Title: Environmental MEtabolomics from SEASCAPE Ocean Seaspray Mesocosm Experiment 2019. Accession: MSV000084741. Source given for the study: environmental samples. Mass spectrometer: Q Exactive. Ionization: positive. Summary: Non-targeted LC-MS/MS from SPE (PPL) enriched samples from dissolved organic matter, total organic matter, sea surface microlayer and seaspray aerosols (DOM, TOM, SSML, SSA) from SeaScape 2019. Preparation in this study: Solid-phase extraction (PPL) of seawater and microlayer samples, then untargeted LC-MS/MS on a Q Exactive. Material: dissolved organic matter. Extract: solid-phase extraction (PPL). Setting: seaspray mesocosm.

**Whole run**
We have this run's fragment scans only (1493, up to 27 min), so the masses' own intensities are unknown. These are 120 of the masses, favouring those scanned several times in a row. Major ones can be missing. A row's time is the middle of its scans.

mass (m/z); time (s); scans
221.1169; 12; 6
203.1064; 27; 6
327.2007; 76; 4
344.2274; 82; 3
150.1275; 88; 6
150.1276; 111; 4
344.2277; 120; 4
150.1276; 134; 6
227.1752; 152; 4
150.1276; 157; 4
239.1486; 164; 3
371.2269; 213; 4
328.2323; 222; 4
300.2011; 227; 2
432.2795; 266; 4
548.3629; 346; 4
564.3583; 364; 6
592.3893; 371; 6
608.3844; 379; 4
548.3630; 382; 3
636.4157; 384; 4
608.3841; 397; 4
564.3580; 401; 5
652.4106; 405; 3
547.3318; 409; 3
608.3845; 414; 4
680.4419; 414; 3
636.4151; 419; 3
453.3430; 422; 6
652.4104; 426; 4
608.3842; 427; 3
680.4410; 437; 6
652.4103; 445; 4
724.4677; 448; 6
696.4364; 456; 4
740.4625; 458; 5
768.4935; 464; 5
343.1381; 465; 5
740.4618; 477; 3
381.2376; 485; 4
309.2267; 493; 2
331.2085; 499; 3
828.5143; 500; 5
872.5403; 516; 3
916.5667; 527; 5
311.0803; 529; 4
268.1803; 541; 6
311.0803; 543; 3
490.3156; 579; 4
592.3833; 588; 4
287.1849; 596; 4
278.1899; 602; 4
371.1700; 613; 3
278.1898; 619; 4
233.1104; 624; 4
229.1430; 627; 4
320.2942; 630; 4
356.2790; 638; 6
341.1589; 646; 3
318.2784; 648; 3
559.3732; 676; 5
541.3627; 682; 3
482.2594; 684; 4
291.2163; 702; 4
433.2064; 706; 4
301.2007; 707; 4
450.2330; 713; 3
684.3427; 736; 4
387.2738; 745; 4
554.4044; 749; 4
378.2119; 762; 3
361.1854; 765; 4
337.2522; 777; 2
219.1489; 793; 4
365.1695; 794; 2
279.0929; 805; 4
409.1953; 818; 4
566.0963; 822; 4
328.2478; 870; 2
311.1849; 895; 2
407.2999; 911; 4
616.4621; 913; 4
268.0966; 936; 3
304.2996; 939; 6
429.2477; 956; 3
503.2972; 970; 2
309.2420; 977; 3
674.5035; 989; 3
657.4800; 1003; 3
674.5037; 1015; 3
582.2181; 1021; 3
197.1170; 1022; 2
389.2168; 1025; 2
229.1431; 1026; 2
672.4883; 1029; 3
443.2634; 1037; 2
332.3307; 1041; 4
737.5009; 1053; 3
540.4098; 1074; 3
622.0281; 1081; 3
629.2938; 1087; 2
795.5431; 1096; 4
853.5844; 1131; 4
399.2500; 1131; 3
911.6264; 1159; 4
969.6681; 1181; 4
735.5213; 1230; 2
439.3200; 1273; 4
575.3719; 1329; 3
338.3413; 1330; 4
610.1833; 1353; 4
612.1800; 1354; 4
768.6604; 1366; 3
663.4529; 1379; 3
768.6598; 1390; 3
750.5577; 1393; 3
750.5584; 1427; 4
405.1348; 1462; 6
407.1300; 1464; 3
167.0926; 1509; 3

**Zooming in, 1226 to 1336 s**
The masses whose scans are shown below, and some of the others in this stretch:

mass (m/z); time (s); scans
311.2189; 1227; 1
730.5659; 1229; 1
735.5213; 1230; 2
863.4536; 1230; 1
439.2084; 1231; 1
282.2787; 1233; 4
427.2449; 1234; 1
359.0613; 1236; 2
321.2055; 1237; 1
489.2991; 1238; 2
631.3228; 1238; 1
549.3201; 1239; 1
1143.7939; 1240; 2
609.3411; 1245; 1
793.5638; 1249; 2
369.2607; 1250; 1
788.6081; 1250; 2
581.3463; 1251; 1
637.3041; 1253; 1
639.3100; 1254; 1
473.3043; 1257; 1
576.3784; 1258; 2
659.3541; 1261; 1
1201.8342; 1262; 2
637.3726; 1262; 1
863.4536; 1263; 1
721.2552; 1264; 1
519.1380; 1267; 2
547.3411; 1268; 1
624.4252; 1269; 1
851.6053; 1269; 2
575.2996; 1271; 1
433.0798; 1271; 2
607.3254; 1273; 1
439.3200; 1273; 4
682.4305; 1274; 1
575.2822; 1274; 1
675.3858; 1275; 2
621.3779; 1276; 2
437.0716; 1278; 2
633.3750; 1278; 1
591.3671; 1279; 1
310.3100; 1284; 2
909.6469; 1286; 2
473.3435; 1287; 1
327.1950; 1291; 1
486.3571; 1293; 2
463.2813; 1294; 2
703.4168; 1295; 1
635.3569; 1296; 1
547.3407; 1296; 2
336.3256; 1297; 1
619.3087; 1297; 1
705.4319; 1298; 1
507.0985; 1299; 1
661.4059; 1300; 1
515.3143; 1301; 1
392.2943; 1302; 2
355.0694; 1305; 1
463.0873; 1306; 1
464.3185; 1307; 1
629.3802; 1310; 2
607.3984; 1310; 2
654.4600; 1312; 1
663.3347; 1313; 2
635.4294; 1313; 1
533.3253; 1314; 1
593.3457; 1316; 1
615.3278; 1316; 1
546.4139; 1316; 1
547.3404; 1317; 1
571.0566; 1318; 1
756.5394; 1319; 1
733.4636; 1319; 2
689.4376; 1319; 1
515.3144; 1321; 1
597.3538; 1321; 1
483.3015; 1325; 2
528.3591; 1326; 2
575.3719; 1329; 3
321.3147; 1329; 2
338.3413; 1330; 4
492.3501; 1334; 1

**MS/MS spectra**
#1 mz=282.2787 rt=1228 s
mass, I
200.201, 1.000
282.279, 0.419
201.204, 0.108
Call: Likely formula C18H35NO ([M+H]+, ion C18H36NO+).
Assigned peaks: 282.279: C18H36NO+ precursor | 200.201: C12H26NO+ loss of C6H10
Structure candidates for C18H35NO [M+H]+, most likely first: N-cyclohexyldodecanamide, CCCCCCCCCCCC(=O)NC1CCCCC1: 0.46 | something else: 0.54

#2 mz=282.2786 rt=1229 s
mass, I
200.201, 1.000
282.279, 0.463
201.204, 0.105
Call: Likely formula C18H35NO ([M+H]+, ion C18H36NO+).
Assigned peaks: 282.279: C18H36NO+ precursor | 200.201: C12H26NO+ loss of C6H10
Structure candidates for C18H35NO [M+H]+, most likely first: N-cyclohexyldodecanamide, CCCCCCCCCCCC(=O)NC1CCCCC1: 0.46 | something else: 0.54

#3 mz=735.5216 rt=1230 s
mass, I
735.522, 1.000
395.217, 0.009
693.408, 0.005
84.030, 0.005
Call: Ion formula probably C37H76NaO12+. Another ion of the same compound would help confirm this.

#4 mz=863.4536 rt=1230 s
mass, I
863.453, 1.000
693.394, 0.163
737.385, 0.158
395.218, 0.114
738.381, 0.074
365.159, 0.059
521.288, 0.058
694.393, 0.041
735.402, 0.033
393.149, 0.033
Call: Likely formula C47H68O13 ([M+Na]+, ion C47H68NaO13+). Another ion of the same compound would help confirm this.
Assigned peaks: 863.453: C47H68NaO13+ precursor | 737.385: C40H58NaO11+ | 694.393: C37H58O12+• | 693.394: C39H58NaO9+ | 395.218: C23H32NaO4+ | 393.149: C27H21O3+ | 365.159: C19H25O7+

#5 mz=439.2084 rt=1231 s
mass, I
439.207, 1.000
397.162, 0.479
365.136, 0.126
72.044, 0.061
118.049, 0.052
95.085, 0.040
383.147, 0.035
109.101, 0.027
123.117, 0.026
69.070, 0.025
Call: Ion formula probably C24H32NaO6+.
Assigned peaks: 439.207: C24H32NaO6+ precursor | 397.162: C21H26NaO6+ loss of C3H6 | 383.147: C20H24NaO6+ loss of C4H8 | 365.136: C20H22NaO5+ loss of C4H10O | 123.117: C9H15+ | 109.101: C8H13+ | 95.085: C7H11+ | 69.070: C5H9+

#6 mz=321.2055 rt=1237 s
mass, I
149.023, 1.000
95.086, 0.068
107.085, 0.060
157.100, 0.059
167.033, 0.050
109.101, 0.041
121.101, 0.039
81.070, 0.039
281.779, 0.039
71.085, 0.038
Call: Likely formula C19H28O4 ([M+H]+, ion C19H29O4+).
Assigned peaks: 167.033: C8H7O4+ | 157.100: C12H13+ | 149.023: C8H5O3+ | 109.101: C8H13+ | 107.085: C8H11+ | 95.086: C7H11+
Structure candidates for C19H28O4 [M+H]+, most likely first: CCCCCCC(C)OC(=O)c1ccccc1C(=O)OCCC (in silico): 0.14 | Phthalic acid, octyl propyl ester, CCCCCCCCOC(=O)c1ccccc1C(=O)OCCC: 0.09 | 2-undecoxycarbonylbenzoic acid, CCCCCCCCCCCOC(=O)c1ccccc1C(=O)O: 0.06 | 2-O-(2-ethylhexyl) 1-O-propyl benzene-1,2-dicarboxylate, CCCCC(CC)COC(=O)c1ccccc1C(=O)OCCC: 0.03 | CCCCCC(CC)OC(=O)c1ccccc1C(=O)OCCC (in silico): 0.03 | something else: 0.65

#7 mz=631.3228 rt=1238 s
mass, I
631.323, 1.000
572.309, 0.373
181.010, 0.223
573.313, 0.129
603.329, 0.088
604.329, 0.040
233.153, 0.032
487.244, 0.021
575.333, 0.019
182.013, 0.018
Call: Ion formula probably C36H48NaO8+.
Assigned peaks: 631.323: C36H48NaO8+ precursor | 603.329: C35H48NaO7+ loss of CO | 575.333: C34H48NaO6+ loss of C2O2 | 572.309: C34H45NaO6+• | 487.244: C29H36NaO5+ | 233.153: C15H21O2+ | 181.010: C6H6NaO5+

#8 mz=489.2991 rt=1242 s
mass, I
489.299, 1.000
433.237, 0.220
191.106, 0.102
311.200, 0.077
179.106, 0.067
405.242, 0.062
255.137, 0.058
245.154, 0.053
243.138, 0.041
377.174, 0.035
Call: Ion formula probably C32H41O4+.
Assigned peaks: 489.299: C32H41O4+ precursor | 433.237: C28H33O4+ loss of C4H8 | 405.242: C27H33O3+ loss of C5H8O | 377.174: C24H25O4+ | 311.200: C21H27O2+ | 255.137: C17H19O2+ | 245.154: C16H21O2+ | 243.138: C16H19O2+ | 191.106: C12H15O2+ | 179.106: C11H15O2+

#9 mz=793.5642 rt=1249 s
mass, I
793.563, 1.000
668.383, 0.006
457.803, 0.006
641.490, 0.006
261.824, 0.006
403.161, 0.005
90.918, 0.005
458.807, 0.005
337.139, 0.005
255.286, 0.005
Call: Ion formula probably C40H82NaO13+. Another ion of the same compound would help confirm this.

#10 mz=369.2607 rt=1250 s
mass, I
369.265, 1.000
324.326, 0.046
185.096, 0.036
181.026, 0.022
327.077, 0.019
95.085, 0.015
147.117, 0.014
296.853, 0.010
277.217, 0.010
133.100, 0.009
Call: Small ions: 147.117 C11H15+, 95.085 C7H11+.

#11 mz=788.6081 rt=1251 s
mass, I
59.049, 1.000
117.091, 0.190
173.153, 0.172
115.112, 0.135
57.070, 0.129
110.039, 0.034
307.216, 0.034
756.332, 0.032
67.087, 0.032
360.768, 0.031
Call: Likely formula C40H82O13 ([M+NH4]+, ion C40H86NO13+).
Assigned peaks: 173.153: C10H21O2+ | 117.091: C6H13O2+ | 115.112: C7H15O+ | 59.049: C3H7O+ | 57.070: C4H9+
Structure candidates for C40H82O13 [M+NH4]+, most likely first: CCCCOCC(C)OCC(C)OCC(C)OCC(C)OCC(C)OCC(C)OCC(C)OCC(C)OCC(C)OCC(C)OCC(C)OCC(C)O: 0.40 | CCCCOC(C)COC(C)COC(C)COC(C)COC(C)COC(C)COC(C)COC(C)COC(C)COC(C)COC(C)COC(C)CO: 0.26 | something else: 0.34

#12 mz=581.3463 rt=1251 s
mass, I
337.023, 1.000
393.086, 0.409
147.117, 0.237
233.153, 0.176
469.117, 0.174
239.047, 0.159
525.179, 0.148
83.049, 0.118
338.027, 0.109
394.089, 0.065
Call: Small ions: 147.117 C11H15+, 83.049 C5H7O+.

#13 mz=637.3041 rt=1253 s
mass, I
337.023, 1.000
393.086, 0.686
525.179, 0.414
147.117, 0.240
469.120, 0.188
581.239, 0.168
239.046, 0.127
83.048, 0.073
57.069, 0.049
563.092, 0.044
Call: [M+H]+ of C33H50O8P2; best candidate, uncertain: CC(C)(C)c1ccc(OP2(=O)OCC3(CO2)COP(=O)(Oc2ccc(C(C)(C)C)cc2C(C)(C)C)OC3)c(C(C)(C)C)c1.
Assigned peaks: 525.179: C25H35O8P2+ | 393.086: C15H23O8P2+ | 337.023: C11H15O8P2+ | 239.046: C11H12O4P+ | 147.117: C11H15+ | 83.048: C5H7O+ | 57.069: C4H9+
Structure candidates for C33H50O8P2 [M+H]+, most likely first: CC(C)(C)c1ccc(OP2(=O)OCC3(CO2)COP(=O)(Oc2ccc(C(C)(C)C)cc2C(C)(C)C)OC3)c(C(C)(C)C)c1: 0.63 | something else: 0.37

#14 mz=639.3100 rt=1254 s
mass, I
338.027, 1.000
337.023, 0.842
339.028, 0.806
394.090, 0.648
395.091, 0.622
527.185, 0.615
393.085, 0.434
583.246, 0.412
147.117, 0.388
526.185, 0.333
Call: Losses from the precursor: C4H8 to 583.246. Small ions: 147.117 C11H15+.

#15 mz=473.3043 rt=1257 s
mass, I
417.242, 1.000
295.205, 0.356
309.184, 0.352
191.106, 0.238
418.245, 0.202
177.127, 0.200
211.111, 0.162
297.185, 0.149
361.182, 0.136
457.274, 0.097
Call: Losses from the precursor: C4H8 to 417.242.

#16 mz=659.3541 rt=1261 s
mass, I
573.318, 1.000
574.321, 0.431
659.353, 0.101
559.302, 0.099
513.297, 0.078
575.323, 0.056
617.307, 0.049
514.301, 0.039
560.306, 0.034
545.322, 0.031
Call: Ion formula probably C38H52NaO8+. Another ion of the same compound would help confirm this.
Assigned peaks: 659.353: C38H52NaO8+ precursor | 617.307: C35H46NaO8+ loss of C3H6 | 559.302: C33H44NaO6+ | 513.297: C32H42NaO4+

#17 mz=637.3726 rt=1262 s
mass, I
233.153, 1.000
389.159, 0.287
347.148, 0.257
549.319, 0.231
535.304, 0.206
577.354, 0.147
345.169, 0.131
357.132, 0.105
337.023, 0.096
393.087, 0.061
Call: Likely formula C38H52O8 ([M+H]+, ion C38H53O8+).
Assigned peaks: 549.319: C34H45O6+ loss of C4H8O2 | 535.304: C33H43O6+ | 389.159: C21H25O7+ | 357.132: C20H21O6+ | 347.148: C19H23O6+ | 345.169: C20H25O5+ | 233.153: C15H21O2+

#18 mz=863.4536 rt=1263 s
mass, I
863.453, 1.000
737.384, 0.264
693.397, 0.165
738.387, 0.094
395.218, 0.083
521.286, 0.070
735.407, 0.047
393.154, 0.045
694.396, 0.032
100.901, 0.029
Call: Likely formula C47H68O13 ([M+Na]+, ion C47H68NaO13+). Another ion of the same compound would help confirm this.
Assigned peaks: 863.453: C47H68NaO13+ precursor | 737.384: C40H58NaO11+ | 521.286: C30H42NaO6+ | 395.218: C23H32NaO4+ | 393.154: C20H25O8+

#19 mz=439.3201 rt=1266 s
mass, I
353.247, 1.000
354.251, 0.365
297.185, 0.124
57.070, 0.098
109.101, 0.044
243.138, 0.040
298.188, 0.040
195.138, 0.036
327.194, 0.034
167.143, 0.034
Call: Composition C29H43O3+; not identified further.
Assigned peaks: 353.247: C24H33O2+ loss of C5H10O | 297.185: C20H25O2+ | 243.138: C16H19O2+ | 109.101: C8H13+ | 57.070: C4H9+

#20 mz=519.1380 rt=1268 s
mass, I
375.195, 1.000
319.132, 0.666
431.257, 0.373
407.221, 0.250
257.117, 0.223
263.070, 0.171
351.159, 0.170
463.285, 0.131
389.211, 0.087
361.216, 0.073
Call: Reads as siloxane background ion. This scan alone may not settle the call.

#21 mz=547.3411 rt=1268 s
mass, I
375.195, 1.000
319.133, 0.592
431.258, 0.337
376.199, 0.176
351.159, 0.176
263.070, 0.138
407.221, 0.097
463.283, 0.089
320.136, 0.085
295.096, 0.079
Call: Tentative formulas, best first: C35H47O5+ 0.74. If C35H47O5+: assigned product ions: 463.283 C30H39O4+, 431.258 C29H35O3+, 407.221 C26H31O4+, 375.195 C25H27O3+, 351.159 C22H23O4+, 319.133 C21H19O3+, 295.096 C18H15O4+, 263.070 C17H11O3+.

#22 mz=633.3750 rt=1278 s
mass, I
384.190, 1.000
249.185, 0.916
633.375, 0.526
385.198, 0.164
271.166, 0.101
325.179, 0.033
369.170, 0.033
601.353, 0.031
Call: Ion formula probably C37H54NaO7+.
Assigned peaks: 633.375: C37H54NaO7+ precursor | 385.198: C21H30NaO5+ | 384.190: C21H29NaO5+• | 271.166: C16H24NaO2+ | 249.185: C16H25O2+

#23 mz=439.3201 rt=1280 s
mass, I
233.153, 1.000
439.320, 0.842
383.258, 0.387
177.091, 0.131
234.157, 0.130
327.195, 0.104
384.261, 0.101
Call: Likely formula C29H42O3 ([M+H]+, ion C29H43O3+).
Assigned peaks: 439.320: C29H43O3+ precursor | 383.258: C25H35O3+ loss of C4H8 | 327.195: C21H27O3+ | 233.153: C15H21O2+ | 177.091: C11H13O2+

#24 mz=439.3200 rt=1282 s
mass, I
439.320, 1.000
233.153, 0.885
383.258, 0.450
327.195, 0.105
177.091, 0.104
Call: Composition C29H43O3+; not identified further.
Assigned peaks: 439.320: C29H43O3+ precursor | 383.258: C25H35O3+ loss of C4H8 | 327.195: C21H27O3+ | 233.153: C15H21O2+ | 177.091: C11H13O2+

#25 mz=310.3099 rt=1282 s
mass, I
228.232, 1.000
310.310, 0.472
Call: Likely formula C20H39NO ([M+H]+, ion C20H40NO+).
Assigned peaks: 310.310: C20H40NO+ precursor | 228.232: C14H30NO+ loss of C6H10
Structure candidates for C20H39NO [M+H]+, most likely first: N-cyclohexyltetradecanamide, CCCCCCCCCCCCCC(=O)NC1CCCCC1: 0.22 | something else: 0.78

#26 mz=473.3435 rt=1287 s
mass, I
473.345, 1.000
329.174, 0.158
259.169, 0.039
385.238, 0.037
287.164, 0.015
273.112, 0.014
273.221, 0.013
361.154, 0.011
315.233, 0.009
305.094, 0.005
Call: Ion formula probably C24H50NaO7+. Another ion of the same compound would help confirm this.

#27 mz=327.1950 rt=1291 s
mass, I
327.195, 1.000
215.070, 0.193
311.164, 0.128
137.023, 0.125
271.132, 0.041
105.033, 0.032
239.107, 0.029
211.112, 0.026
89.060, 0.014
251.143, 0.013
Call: Composition C21H27O3+; not identified further.
Assigned peaks: 327.195: C21H27O3+ precursor | 311.164: C20H23O3+ loss of CH4 | 271.132: C17H19O3+ loss of C4H8 | 251.143: C18H19O+ loss of C3H8O2 | 239.107: C16H15O2+ loss of C5H12O | 215.070: C13H11O3+ | 211.112: C15H15O+ | 137.023: C7H5O3+ | 105.033: C7H5O+

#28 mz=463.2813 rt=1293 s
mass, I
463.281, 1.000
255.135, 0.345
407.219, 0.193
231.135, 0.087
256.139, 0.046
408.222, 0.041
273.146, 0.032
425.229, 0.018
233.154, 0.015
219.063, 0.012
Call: Likely formula C28H40O4 ([M+Na]+, ion C28H40NaO4+).
Assigned peaks: 463.281: C28H40NaO4+ precursor | 407.219: C24H32NaO4+ loss of C4H8 | 273.146: C15H22NaO3+ | 255.135: C15H20NaO2+ | 233.154: C15H21O2+ | 231.135: C13H20NaO2+
Structure candidates for C28H40O4 [M+Na]+, most likely first: CCCCCC=CC(C)=CC=CC(=O)OC1CCC2C(O)c3occ(C)c3CC2(C)C1C: 0.06 | CCCCCC=CC(C)=CC=CC(=O)OC1CCC2C(=O)C(=O)C(=C(C)C)CC2(C)C1C (in silico): 0.06 | something else: 0.88

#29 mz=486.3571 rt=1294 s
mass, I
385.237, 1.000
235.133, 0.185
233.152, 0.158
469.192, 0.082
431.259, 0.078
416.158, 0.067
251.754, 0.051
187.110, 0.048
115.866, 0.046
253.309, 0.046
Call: Ion formula probably C30H48NO4+. This scan alone may not settle the call.
Assigned peaks: 385.237: C24H33O4+ | 235.133: C14H19O3+ | 233.152: C15H21O2+

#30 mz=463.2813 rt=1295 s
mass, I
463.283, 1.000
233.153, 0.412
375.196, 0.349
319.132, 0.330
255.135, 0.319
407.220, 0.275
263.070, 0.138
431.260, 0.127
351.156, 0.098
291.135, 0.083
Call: Likely formula C28H40O4 ([M+Na]+, ion C28H40NaO4+). Likely class: Prenol lipids. This scan alone may not settle the call.
Assigned peaks: 463.283: C28H40NaO4+ precursor | 407.220: C24H32NaO4+ loss of C4H8 | 351.156: C20H24NaO4+ | 291.135: C18H20NaO2+ | 255.135: C15H20NaO2+ | 233.153: C15H21O2+
Structure candidates for C28H40O4 [M+Na]+, most likely first: CCCCCC=CC(C)=CC=CC(=O)OC1CCC2C(O)c3occ(C)c3CC2(C)C1C: 0.06 | CCCCCC=CC(C)=CC=CC(=O)OC1CCC2C(=O)C(=O)C(=C(C)C)CC2(C)C1C (in silico): 0.05 | something else: 0.89

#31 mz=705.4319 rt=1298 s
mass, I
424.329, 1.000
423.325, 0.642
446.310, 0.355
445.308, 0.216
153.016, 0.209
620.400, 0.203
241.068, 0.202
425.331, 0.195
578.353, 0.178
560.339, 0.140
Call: Ion formula probably C41H62NaO8+.

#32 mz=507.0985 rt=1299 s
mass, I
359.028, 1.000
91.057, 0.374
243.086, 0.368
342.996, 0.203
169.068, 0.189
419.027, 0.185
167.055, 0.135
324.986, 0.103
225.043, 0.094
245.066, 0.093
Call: Reads as siloxane background ion.

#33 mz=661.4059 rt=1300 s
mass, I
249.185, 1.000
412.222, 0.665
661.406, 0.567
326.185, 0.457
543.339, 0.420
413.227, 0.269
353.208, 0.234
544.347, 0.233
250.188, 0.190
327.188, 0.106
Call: Ion formula probably C39H58NaO7+.
Assigned peaks: 661.406: C39H58NaO7+ precursor | 412.222: C23H33NaO5+• | 353.208: C21H30NaO3+ | 326.185: C19H27NaO3+• | 249.185: C16H25O2+

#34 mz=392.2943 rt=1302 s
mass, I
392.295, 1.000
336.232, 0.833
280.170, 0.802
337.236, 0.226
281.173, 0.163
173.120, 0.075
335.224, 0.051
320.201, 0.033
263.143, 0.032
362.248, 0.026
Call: Likely formula C27H37NO ([M+H]+, ion C27H38NO+).
Assigned peaks: 392.295: C27H38NO+ precursor | 336.232: C23H30NO+ loss of C4H8 | 280.170: C19H22NO+

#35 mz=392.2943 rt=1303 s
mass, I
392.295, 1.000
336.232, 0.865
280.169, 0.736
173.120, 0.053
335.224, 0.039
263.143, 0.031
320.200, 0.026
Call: Likely formula C27H37NO ([M+H]+, ion C27H38NO+).
Assigned peaks: 392.295: C27H38NO+ precursor | 336.232: C23H30NO+ loss of C4H8 | 280.169: C19H22NO+

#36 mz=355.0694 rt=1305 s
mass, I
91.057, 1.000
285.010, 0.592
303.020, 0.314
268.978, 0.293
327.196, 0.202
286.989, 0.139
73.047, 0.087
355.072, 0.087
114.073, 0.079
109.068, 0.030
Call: Reads as siloxane background ion.

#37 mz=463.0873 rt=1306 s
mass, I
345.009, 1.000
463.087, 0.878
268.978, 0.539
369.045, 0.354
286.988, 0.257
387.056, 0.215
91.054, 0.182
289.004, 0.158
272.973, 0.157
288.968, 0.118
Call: Small ions: 91.054 C7H7+.

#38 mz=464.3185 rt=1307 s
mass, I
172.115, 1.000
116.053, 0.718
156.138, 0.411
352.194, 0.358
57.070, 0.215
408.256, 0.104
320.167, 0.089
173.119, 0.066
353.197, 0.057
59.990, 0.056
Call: Likely formula C27H45NO3S ([M+H]+, ion C27H46NO3S+).
Assigned peaks: 408.256: C23H38NO3S+ loss of C4H8 | 352.194: C19H30NO3S+ | 320.167: C18H26NO2S+ | 172.115: C9H18NS+ | 156.138: C9H18NO+ | 116.053: C5H10NS+ | 59.990: CH2NS+ | 57.070: C4H9+

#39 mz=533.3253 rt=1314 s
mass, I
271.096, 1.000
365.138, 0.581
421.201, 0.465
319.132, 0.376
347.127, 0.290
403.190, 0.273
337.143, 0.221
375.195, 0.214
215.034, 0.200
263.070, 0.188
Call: Tentative formulas, best first: C34H45O5+ 0.85. If C34H45O5+: assigned ions: 421.201 C26H29O5+, 403.190 C26H27O4+, 375.195 C25H27O3+, 365.138 C22H21O5+, 347.127 C22H19O4+, 337.143 C21H21O4+, 319.132 C21H19O3+, 271.096 C16H15O4+, 263.070 C17H11O3+, 215.034 C12H7O4+.

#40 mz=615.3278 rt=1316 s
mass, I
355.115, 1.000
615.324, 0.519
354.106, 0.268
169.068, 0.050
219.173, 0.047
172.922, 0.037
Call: Tentative formulas, best first: C34H51N2O4S2+ 0.09.

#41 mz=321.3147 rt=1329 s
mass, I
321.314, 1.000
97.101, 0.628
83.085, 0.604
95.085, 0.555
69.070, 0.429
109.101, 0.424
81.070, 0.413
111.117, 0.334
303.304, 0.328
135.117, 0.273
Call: Composition C22H41O+; not identified further.
Assigned peaks: 321.314: C22H41O+ precursor | 303.304: C22H39+ loss of H2O | 135.117: C10H15+ | 111.117: C8H15+ | 109.101: C8H13+ | 97.101: C7H13+ | 95.085: C7H11+ | 83.085: C6H11+ | 81.070: C6H9+ | 69.070: C5H9+

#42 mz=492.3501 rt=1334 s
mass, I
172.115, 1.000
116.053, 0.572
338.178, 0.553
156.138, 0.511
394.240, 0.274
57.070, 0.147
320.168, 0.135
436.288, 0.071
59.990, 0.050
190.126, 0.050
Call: Composition C29H50NO3S+; not identified further.
Assigned peaks: 436.288: C25H42NO3S+ loss of C4H8 | 394.240: C22H36NO3S+ loss of C7H14 | 338.178: C18H28NO3S+ | 320.168: C18H26NO2S+ | 190.126: C9H20NOS+ | 172.115: C9H18NS+ | 156.138: C9H18NO+ | 116.053: C5H10NS+ | 59.990: CH2NS+ | 57.070: C4H9+

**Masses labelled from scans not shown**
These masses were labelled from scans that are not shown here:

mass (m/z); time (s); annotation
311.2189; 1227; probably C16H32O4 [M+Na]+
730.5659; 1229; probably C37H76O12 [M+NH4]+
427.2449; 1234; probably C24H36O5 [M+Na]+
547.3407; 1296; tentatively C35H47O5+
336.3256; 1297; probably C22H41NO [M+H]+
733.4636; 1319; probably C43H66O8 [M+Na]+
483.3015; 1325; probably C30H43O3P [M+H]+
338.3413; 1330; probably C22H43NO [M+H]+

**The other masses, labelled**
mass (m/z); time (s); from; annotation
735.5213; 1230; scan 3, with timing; probably [M+Na]+ of the molecule that gives 730.5659 (C37H76O12)
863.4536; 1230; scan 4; probably C47H68O13 [M+Na]+
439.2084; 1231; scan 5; tentatively C24H32NaO6+
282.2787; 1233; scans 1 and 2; probably C18H35NO [M+H]+
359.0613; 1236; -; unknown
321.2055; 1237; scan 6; probably C19H28O4 [M+H]+
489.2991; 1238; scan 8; tentatively C32H41O4+
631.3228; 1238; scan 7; tentatively C36H48NaO8+
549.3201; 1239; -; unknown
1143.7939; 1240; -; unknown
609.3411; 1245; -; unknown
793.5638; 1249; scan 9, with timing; probably [M+Na]+ of the molecule that gives 788.6081 (C40H82O13)
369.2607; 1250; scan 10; unknown
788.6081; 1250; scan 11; probably C40H82O13 [M+NH4]+
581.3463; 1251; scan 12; unknown
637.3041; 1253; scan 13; tentatively CC(C)(C)c1ccc(OP2(=O)OCC3(CO2)COP(=O)(Oc2ccc(C(C)(C)C)cc2C(C)(C)C)OC3)c(C(C)(C)C)c1, C33H50O8P2 [M+H]+, usually a lab contaminant
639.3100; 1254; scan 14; unknown
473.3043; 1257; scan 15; unknown
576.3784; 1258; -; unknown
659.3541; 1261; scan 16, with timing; probably [M+Na]+ of the molecule that gives 637.3726 (C38H52O8)
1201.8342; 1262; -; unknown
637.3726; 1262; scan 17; probably C38H52O8 [M+H]+
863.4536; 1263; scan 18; probably C47H68O13 [M+Na]+
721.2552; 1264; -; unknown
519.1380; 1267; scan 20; probably a siloxane background ion
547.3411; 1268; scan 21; unknown
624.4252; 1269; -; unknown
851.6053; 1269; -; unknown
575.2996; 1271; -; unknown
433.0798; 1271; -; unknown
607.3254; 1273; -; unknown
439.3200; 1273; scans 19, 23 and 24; probably C29H42O3 [M+H]+
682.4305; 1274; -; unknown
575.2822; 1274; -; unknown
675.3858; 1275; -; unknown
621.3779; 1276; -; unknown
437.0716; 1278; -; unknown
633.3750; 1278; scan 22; tentatively C37H54NaO7+
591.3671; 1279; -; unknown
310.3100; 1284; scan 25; probably C20H39NO [M+H]+
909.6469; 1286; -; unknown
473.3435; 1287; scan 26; tentatively C24H50NaO7+
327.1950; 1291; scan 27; C21H27O3+
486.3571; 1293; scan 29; tentatively C30H48NO4+
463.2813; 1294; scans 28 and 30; probably C28H40O4 [M+Na]+
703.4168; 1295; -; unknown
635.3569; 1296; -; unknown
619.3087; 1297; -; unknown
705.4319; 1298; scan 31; tentatively C41H62NaO8+
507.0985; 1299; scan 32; probably a siloxane background ion
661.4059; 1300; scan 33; tentatively C39H58NaO7+
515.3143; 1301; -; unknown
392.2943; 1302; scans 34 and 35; probably C27H37NO [M+H]+
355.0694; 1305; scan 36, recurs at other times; probably a siloxane background ion (perhaps background, or a peak's tail)
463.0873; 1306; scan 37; unknown
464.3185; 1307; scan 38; probably C27H45NO3S [M+H]+
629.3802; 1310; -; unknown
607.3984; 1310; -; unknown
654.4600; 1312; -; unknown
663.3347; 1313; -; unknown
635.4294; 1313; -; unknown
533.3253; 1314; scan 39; unknown
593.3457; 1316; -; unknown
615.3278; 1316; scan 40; unknown
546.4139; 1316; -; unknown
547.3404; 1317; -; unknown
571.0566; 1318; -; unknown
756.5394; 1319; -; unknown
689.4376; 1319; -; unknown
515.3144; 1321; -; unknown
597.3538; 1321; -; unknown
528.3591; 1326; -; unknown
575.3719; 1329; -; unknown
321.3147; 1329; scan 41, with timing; probably [M+H-NH3]+ of the molecule that gives 338.3413 (C22H43NO)
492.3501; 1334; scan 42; C29H50NO3S+

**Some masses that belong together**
- At 1229 s, 2 masses probably come from one molecule, C37H76O12: 730.5659 [M+NH4]+ and 735.5213 [M+Na]+.
- At 1250 s, 2 masses probably come from one molecule, C40H82O13: 788.6081 [M+NH4]+ and 793.5638 [M+Na]+.
- At 1262 s, 2 masses probably come from one molecule, C38H52O8: 637.3726 [M+H]+ and 659.3541 [M+Na]+.
- At 1330 s, 2 masses probably come from one molecule, C22H43NO: 338.3413 [M+H]+ and 321.3147 [M+H-NH3]+.